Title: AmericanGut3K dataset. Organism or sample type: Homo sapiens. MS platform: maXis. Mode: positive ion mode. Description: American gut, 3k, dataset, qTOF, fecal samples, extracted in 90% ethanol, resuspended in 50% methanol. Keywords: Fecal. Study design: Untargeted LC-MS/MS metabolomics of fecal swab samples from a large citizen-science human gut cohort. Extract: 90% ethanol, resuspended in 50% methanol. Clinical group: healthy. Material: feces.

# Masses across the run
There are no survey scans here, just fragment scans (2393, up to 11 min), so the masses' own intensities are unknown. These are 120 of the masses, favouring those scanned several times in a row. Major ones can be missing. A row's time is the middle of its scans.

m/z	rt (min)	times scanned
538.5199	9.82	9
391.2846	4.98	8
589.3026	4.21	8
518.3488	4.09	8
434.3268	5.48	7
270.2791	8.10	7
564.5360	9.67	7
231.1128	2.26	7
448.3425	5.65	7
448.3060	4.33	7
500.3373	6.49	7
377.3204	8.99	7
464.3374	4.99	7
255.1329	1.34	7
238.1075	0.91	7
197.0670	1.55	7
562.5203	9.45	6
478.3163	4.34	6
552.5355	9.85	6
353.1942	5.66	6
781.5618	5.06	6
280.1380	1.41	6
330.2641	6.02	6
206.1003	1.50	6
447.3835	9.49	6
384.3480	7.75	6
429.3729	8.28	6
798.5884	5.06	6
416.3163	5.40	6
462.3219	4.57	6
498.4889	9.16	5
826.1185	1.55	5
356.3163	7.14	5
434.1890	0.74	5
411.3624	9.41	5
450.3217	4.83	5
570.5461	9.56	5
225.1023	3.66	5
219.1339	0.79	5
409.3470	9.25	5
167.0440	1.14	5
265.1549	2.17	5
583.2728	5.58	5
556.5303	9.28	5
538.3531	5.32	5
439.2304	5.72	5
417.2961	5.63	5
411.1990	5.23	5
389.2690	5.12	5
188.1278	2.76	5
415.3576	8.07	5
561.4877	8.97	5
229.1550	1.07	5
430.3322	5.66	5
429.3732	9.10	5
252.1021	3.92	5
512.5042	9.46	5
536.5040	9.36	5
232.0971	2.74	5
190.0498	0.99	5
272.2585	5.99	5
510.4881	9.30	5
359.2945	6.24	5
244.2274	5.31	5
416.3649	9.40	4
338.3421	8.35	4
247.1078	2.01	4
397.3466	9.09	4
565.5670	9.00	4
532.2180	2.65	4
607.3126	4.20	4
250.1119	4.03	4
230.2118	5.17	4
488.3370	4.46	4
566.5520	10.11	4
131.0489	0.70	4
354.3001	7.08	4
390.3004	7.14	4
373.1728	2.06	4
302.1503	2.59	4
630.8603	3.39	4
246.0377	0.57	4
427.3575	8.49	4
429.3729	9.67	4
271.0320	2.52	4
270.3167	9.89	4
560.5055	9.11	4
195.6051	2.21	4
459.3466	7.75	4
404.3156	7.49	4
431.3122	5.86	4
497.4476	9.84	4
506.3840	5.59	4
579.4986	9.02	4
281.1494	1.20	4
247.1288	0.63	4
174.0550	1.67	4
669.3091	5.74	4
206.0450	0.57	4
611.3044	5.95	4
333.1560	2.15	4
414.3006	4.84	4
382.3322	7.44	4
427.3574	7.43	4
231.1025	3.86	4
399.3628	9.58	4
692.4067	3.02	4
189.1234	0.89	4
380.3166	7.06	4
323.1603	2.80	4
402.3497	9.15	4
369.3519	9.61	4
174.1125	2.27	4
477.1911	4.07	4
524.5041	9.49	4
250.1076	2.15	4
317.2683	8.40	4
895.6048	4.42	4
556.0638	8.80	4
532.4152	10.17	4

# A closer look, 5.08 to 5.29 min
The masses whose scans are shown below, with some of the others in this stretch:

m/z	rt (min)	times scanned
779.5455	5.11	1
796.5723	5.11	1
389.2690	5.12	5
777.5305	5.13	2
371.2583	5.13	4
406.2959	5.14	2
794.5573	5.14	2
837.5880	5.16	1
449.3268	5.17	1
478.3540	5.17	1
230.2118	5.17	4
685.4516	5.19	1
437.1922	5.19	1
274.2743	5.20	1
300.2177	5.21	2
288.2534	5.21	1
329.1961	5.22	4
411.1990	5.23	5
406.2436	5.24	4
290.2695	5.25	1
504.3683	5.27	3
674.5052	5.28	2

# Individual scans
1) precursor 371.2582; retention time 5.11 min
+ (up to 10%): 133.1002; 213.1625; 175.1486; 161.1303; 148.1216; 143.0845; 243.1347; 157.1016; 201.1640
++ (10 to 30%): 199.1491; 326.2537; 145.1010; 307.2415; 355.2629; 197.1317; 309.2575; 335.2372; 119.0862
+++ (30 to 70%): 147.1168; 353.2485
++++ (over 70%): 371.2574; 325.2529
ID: The ion is C24H35O3+. Confidence 1.00. Likely class: Steroids and steroid derivatives.
Structure candidates for C24H34O3 [M+H]+, most likely first: CC(CCC(=O)O)C1CCC2C3C=CC4C=CCCC4(C)C3CC(=O)C12C (in silico) 0.10; 3-Oxo-5beta-chola-8(14),11-dien-24-oic Acid, CC(CCC(=O)O)C1CCC2=C3CCC4CC(=O)CCC4(C)C3C=CC21C 0.04; none of these 0.86
Peak assignments: 371.2574 C24H35O3+ precursor; 335.2372 C24H31O+ (2 H2O lost); 325.2529 C23H33O+ (CH2O2 lost); 309.2575 C23H33+ (CH2O3 lost); 307.2415 C23H31+ (CH2O2 + H2O lost); 213.1625 C16H21+; 201.1640 C15H21+; 197.1317 C15H17+; 175.1486 C13H19+; 157.1016 C12H13+; 147.1168 C11H15+; 145.1010 C11H13+; 143.0845 C11H11+; 133.1002 C10H13+; 119.0862 C9H11+

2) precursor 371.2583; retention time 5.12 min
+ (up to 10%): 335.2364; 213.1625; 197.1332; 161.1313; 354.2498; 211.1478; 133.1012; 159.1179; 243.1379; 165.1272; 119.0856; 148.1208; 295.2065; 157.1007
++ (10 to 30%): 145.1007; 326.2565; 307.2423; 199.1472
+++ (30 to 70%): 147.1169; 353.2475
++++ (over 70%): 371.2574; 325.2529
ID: The ion is C24H35O3+. Confidence 1.00. Likely class: Steroids and steroid derivatives.
Peak assignments: 371.2574 C24H35O3+ precursor; 353.2475 C24H33O2+ (H2O lost); 335.2364 C24H31O+ (2 H2O lost); 325.2529 C23H33O+ (CH2O2 lost); 307.2423 C23H31+ (CH2O2 + H2O lost); 243.1379 C16H19O2+; 213.1625 C16H21+; 211.1478 C16H19+; 199.1472 C15H19+; 165.1272 C11H17O+; 161.1313 C12H17+; 157.1007 C12H13+; 147.1169 C11H15+; 145.1007 C11H13+; 133.1012 C10H13+; 119.0856 C9H11+

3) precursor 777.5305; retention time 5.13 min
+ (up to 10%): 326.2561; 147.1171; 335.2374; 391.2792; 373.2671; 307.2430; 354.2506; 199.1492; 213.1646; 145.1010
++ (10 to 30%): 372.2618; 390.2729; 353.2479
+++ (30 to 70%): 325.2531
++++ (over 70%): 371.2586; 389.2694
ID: The ion is C48H73O8+.

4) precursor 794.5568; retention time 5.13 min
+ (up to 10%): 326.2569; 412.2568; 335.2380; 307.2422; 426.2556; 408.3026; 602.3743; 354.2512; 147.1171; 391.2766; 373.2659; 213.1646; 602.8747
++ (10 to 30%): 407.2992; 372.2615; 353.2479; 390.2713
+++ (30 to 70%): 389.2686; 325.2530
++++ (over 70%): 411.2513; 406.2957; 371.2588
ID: The ion is C48H76NO8+. This ion alone may not settle the call. Confidence 0.92.
Peak assignments: 411.2513 C26H35O4+; 406.2957 C24H40NO4+; 389.2686 C24H37O4+; 371.2588 C27H33N+•; 353.2479 C24H33O2+; 325.2530 C23H33O+; 307.2422 C23H31+

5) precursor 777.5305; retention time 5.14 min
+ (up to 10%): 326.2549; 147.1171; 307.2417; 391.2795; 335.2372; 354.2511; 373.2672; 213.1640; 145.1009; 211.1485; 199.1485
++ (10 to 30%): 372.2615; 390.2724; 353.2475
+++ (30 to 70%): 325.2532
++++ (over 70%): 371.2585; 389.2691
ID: The ion is C48H73O8+. Confidence 1.00.
Peak assignments: 389.2691 C24H37O4+; 371.2585 C24H35O3+; 353.2475 C24H33O2+; 335.2372 C24H31O+; 307.2417 C23H31+; 147.1171 C11H15+

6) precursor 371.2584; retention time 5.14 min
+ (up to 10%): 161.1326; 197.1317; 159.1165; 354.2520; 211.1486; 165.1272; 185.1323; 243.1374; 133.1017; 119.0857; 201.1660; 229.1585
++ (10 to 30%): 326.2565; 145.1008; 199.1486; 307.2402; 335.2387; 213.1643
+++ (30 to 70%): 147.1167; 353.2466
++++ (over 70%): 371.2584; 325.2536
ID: The ion is C24H35O3+.

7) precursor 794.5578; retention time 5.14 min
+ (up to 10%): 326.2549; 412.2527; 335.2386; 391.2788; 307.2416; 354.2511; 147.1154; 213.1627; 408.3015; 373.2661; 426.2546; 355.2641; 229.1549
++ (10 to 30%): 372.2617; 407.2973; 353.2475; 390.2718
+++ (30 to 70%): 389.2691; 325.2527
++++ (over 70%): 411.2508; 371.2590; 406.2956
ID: Tentative composition C48H76NO8+. This ion alone may not settle the call. Confidence 0.87.
Peak assignments: 411.2508 C26H35O4+; 406.2956 C24H40NO4+; 389.2691 C24H37O4+; 371.2590 C27H33N+•; 353.2475 C24H33O2+; 325.2527 C23H33O+

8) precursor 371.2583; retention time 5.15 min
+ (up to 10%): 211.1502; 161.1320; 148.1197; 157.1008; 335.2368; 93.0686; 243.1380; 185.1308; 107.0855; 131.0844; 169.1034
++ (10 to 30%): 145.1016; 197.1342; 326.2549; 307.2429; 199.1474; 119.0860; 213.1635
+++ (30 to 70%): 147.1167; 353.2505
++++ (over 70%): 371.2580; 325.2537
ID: The ion is C24H35O3+.

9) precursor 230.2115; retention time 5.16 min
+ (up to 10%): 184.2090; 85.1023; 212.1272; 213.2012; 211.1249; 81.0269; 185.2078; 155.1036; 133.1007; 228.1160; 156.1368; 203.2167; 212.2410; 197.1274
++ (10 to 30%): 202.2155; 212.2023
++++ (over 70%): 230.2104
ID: Likely formula C13H27NO2 ([M+H]+, ion C13H28NO2+). A better scan would help confirm this. Confidence 0.87.
Peak assignments: 230.2104 C13H28NO2+ precursor; 202.2155 C12H28NO+ (CO lost)

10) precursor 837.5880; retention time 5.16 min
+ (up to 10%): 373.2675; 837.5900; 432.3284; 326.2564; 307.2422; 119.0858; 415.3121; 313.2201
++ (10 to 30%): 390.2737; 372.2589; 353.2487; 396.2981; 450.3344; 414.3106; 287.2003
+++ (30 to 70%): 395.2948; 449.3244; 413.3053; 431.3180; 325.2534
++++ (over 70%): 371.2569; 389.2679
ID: Tentative composition C51H81O9+. Confidence 0.51.
Peak assignments: 837.5900 C51H81O9+ precursor; 450.3344 C27H46O5+•; 449.3244 C27H45O5+; 413.3053 C27H41O3+; 395.2948 C27H39O2+; 389.2679 C24H37O4+; 371.2569 C24H35O3+; 307.2422 C23H31+; 287.2003 C19H27O2+; 119.0858 C9H11+

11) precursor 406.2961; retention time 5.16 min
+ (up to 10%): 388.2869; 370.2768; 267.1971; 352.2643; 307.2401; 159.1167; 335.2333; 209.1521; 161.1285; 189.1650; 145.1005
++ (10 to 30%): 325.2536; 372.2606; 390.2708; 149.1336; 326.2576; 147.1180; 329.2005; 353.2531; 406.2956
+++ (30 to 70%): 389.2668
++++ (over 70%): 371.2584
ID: Likely formula C24H36O4 ([M+NH4]+, ion C24H40NO4+). Confidence 0.93. Likely class: Steroids and steroid derivatives. A better scan would help confirm this.
Structure candidates for C24H36O4 [M+NH4]+, most likely first: 3,12-Diketocholanic acid, CC(CCC(=O)O)C1CCC2C3CCC4CC(=O)CCC4(C)C3CC(=O)C12C 0.42; 3,7-Diketocholanic acid, CC(CCC(=O)O)C1CCC2C3C(=O)CC4CC(=O)CCC4(C)C3CCC12C 0.11; 3,6-Diketocholanic acid, CC(CCC(=O)O)C1CCC2C3CC(=O)C4CC(=O)CCC4(C)C3CCC12C 0.04; CC(CCC(=O)O)C1CCC2C3C(=O)CC4CCCCC4(C)C3C(=O)CC12C 0.04; 3beta-Hydroxy-19-oxochol-5-en-24-oic Acid, CC(CCC(=O)O)C1CCC2C3CC=C4CC(O)CCC4(C=O)C3CCC12C 0.03; none of these 0.36
Peak assignments: 406.2956 C24H40NO4+ precursor; 389.2668 C24H37O4+ (NH3 lost); 371.2584 C24H35O3+ (H2O + NH3 lost); 159.1167 C12H15+; 145.1005 C11H13+

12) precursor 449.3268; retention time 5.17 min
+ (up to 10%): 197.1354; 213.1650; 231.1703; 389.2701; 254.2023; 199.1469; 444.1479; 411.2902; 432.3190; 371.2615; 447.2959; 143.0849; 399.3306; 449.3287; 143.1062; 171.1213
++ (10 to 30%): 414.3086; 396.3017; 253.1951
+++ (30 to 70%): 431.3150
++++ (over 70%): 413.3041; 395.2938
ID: The ion is C27H45O5+. Confidence 0.97. Likely class: Steroids and steroid derivatives.
Peak assignments: 449.3287 C27H45O5+ precursor; 431.3150 C27H43O4+ (H2O lost); 413.3041 C27H41O3+ (2 H2O lost); 396.3017 C27H40O2+•; 395.2938 C27H39O2+ (3 H2O lost); 199.1469 C15H19+; 143.1062 C8H15O2+; 143.0849 C11H11+

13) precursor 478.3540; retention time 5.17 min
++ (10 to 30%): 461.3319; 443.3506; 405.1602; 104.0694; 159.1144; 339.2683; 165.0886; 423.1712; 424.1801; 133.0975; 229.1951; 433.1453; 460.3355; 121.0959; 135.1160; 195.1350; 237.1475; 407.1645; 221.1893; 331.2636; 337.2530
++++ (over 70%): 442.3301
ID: Tentative composition C28H48NO5+.

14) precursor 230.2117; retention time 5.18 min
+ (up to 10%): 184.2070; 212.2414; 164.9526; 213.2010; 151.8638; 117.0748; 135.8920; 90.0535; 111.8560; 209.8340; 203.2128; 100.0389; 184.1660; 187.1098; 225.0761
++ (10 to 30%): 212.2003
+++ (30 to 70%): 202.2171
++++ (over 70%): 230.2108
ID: Likely formula C13H27NO2 ([M+H]+, ion C13H28NO2+). A better scan would help confirm this. Confidence 0.87.
Peak assignments: 230.2108 C13H28NO2+ precursor; 212.2003 C13H26NO+ (H2O lost); 202.2171 C12H28NO+ (CO lost)

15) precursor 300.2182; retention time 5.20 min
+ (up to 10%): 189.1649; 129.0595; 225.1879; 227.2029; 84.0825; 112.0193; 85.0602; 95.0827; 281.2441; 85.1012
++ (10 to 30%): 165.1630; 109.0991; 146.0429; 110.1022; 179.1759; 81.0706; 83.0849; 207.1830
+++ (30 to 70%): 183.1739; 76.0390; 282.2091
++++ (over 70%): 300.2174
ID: The ion is C16H30NO4+. A better scan would help confirm this.

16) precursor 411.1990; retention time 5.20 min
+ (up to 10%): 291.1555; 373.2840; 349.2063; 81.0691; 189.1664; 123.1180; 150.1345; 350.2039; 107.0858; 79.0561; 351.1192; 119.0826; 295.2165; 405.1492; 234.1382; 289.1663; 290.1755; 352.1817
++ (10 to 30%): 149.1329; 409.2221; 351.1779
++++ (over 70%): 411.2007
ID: Mass differences fit C2H4O2 to 351.1779. Small ions: 107.0858 C8H11+.

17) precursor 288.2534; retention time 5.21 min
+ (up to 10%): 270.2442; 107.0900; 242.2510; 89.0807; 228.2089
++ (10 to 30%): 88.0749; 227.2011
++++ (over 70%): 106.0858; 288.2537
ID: Lauryl diethanolamide, CCCCCCCCCCCC(=O)N(CCO)CCO or a close isomer (C16H33NO3, [M+H]+). Confidence 0.98. Likely class: Fatty Acyls.
Structure candidates for C16H33NO3 [M+H]+, most likely first: Lauryl diethanolamide, CCCCCCCCCCCC(=O)N(CCO)CCO 0.16; none of these 0.84
Peak assignments: 288.2537 C16H34NO3+ precursor; 106.0858 C4H12NO2+; 88.0749 C4H10NO+

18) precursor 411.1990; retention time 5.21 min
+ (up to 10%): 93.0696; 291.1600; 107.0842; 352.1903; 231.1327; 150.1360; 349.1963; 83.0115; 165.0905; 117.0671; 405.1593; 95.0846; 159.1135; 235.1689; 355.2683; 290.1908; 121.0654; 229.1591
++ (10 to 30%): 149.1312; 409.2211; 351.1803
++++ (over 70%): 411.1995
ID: Tentative composition C19H32NaO8+. A better scan would help confirm this.

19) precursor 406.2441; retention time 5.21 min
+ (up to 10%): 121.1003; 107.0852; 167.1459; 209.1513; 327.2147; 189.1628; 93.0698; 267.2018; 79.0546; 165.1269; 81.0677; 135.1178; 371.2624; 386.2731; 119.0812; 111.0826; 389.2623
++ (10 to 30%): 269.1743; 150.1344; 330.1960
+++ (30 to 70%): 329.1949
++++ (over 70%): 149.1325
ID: Likely formula C19H32O8 ([M+NH4]+, ion C19H36NO8+). Confidence 0.97. Likely class: Carboxylic acids and derivatives.
Peak assignments: 329.1949 C17H29O6+ (C2H7NO2 lost); 269.1743 C15H25O4+; 189.1628 C14H21+; 165.1269 C11H17O+; 149.1325 C11H17+; 121.1003 C9H13+; 107.0852 C8H11+; 93.0698 C7H9+; 79.0546 C6H7+

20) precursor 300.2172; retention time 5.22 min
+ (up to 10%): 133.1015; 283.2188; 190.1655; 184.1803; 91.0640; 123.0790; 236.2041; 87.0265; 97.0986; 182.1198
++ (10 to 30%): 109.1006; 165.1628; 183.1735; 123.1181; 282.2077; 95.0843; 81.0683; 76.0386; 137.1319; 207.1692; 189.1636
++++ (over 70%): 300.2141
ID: Small ions: 137.1319 C10H17+, 109.1006 C8H13+, 76.0386 C2H6NO2+.

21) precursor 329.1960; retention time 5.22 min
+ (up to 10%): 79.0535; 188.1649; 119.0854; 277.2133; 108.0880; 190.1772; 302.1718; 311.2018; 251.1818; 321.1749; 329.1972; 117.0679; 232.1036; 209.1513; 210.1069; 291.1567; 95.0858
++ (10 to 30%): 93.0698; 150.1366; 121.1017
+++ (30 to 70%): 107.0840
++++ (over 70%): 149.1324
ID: Likely formula C17H28O6 ([M+H]+, ion C17H29O6+). A better scan would help confirm this. Confidence 0.88.
Peak assignments: 329.1972 C17H29O6+ precursor; 149.1324 C11H17+; 121.1017 C9H13+; 119.0854 C9H11+; 93.0698 C7H9+; 79.0535 C6H7+

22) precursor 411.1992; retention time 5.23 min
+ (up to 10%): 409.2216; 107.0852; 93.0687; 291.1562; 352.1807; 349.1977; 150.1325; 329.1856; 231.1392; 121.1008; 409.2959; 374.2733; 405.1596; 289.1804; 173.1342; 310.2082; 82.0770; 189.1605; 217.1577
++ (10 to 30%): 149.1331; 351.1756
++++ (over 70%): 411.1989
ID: Elutes with scan 19, and together they fit one molecule, C19H32O8, as [M+NH4]+ there and [M+Na]+ here. So this ion is probably C19H32NaO8+.

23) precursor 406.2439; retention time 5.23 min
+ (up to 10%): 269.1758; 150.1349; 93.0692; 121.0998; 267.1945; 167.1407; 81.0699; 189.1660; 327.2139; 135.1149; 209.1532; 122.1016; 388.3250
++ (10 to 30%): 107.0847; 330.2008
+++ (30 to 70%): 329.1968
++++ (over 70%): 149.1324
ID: Likely formula C19H32O8 ([M+NH4]+, ion C19H36NO8+). Confidence 0.97. Likely class: Carboxylic acids and derivatives.
Peak assignments: 267.1945 C16H27O3+; 149.1324 C11H17+; 107.0847 C8H11+; 93.0692 C7H9+; 81.0699 C6H9+

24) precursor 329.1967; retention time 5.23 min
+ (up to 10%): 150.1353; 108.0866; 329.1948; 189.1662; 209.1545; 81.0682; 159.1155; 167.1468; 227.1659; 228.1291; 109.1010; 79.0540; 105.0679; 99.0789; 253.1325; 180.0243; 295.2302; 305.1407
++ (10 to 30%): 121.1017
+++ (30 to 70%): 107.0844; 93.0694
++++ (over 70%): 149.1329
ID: Likely formula C17H28O6 ([M+H]+, ion C17H29O6+). A better scan would help confirm this. Confidence 0.88.
Peak assignments: 329.1948 C17H29O6+ precursor; 159.1155 C12H15+; 149.1329 C11H17+; 121.1017 C9H13+; 107.0844 C8H11+; 93.0694 C7H9+

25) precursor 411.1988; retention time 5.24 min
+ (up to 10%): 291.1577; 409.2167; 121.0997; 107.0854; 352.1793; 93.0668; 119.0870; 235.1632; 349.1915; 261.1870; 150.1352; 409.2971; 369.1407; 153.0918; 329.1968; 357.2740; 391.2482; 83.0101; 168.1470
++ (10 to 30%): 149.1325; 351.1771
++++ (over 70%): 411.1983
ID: Comes out with scan 19, and together they fit one molecule, C19H32O8, as [M+NH4]+ there and [M+Na]+ here. So this ion is probably C19H32NaO8+.
Peak assignments: 411.1983 C19H32NaO8+ precursor; 351.1771 C17H28NaO6+ (C2H4O2 lost); 291.1577 C17H23O4+; 149.1325 C11H17+; 107.0854 C8H11+; 83.0101 C2H4NaO2+

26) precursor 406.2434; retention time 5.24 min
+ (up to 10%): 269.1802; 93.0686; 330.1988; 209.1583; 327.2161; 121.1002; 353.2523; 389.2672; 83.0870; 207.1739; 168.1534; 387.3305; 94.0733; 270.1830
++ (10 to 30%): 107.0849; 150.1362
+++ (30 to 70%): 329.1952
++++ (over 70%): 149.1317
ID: Likely formula C19H32O8 ([M+NH4]+, ion C19H36NO8+). Confidence 0.97. Likely class: Carboxylic acids and derivatives.
Peak assignments: 329.1952 C17H29O6+ (C2H7NO2 lost); 327.2161 C18H31O5+ (CH5NO3 lost); 149.1317 C11H17+; 107.0849 C8H11+

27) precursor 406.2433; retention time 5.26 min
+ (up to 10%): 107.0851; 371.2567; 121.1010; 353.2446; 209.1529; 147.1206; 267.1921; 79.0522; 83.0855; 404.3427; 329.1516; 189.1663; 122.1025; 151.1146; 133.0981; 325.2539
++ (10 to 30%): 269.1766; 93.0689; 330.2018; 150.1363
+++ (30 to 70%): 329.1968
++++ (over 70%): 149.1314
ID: Likely formula C19H32O8 ([M+NH4]+, ion C19H36NO8+). Confidence 0.96. Likely class: Carboxylic acids and derivatives.
Peak assignments: 269.1766 C18H23NO+•; 209.1529 C13H21O2+; 149.1314 C11H17+; 121.1010 C9H13+; 107.0851 C8H11+; 93.0689 C7H9+; 83.0855 C6H11+

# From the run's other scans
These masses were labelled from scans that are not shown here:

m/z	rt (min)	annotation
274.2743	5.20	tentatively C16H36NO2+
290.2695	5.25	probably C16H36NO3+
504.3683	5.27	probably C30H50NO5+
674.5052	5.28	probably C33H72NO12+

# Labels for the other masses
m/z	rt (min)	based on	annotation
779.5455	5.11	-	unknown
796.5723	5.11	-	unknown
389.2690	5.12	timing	probably [M+H]+ of the molecule that gives 406.2959 (C24H36O4)
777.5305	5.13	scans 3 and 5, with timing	probably [2M+H]+ of the molecule that gives 406.2959 (C24H36O4)
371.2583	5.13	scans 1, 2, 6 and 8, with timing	probably [M+H-H2O]+ of the molecule that gives 406.2959 (C24H36O4)
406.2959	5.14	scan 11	probably C24H36O4 [M+NH4]+
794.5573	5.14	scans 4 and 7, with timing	probably [2M+NH4]+ of the molecule that gives 406.2959 (C24H36O4)
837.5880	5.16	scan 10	tentatively C51H81O9+
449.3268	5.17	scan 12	C27H45O5+
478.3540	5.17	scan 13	tentatively C28H48NO5+
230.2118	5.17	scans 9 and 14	probably C13H27NO2 [M+H]+
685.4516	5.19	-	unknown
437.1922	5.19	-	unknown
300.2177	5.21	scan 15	probably C16H30NO4+
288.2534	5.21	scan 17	Lauryl diethanolamide or an isomer, C16H33NO3 [M+H]+, usually a lab contaminant
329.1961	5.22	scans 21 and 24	probably C17H28O6 [M+H]+
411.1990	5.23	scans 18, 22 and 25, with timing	probably [M+Na]+ of the molecule that gives 406.2436 (C19H32O8)
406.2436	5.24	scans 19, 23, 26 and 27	probably C19H32O8 [M+NH4]+

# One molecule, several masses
- At 5.14 min, 5 masses probably come from one molecule, C24H36O4: 406.2959 [M+NH4]+, 389.2690 [M+H]+, 371.2583 [M+H-H2O]+, 777.5305 [2M+H]+ and 794.5573 [2M+NH4]+.
- At 5.24 min, 2 masses probably come from one molecule, C19H32O8: 406.2436 [M+NH4]+ and 411.1990 [M+Na]+.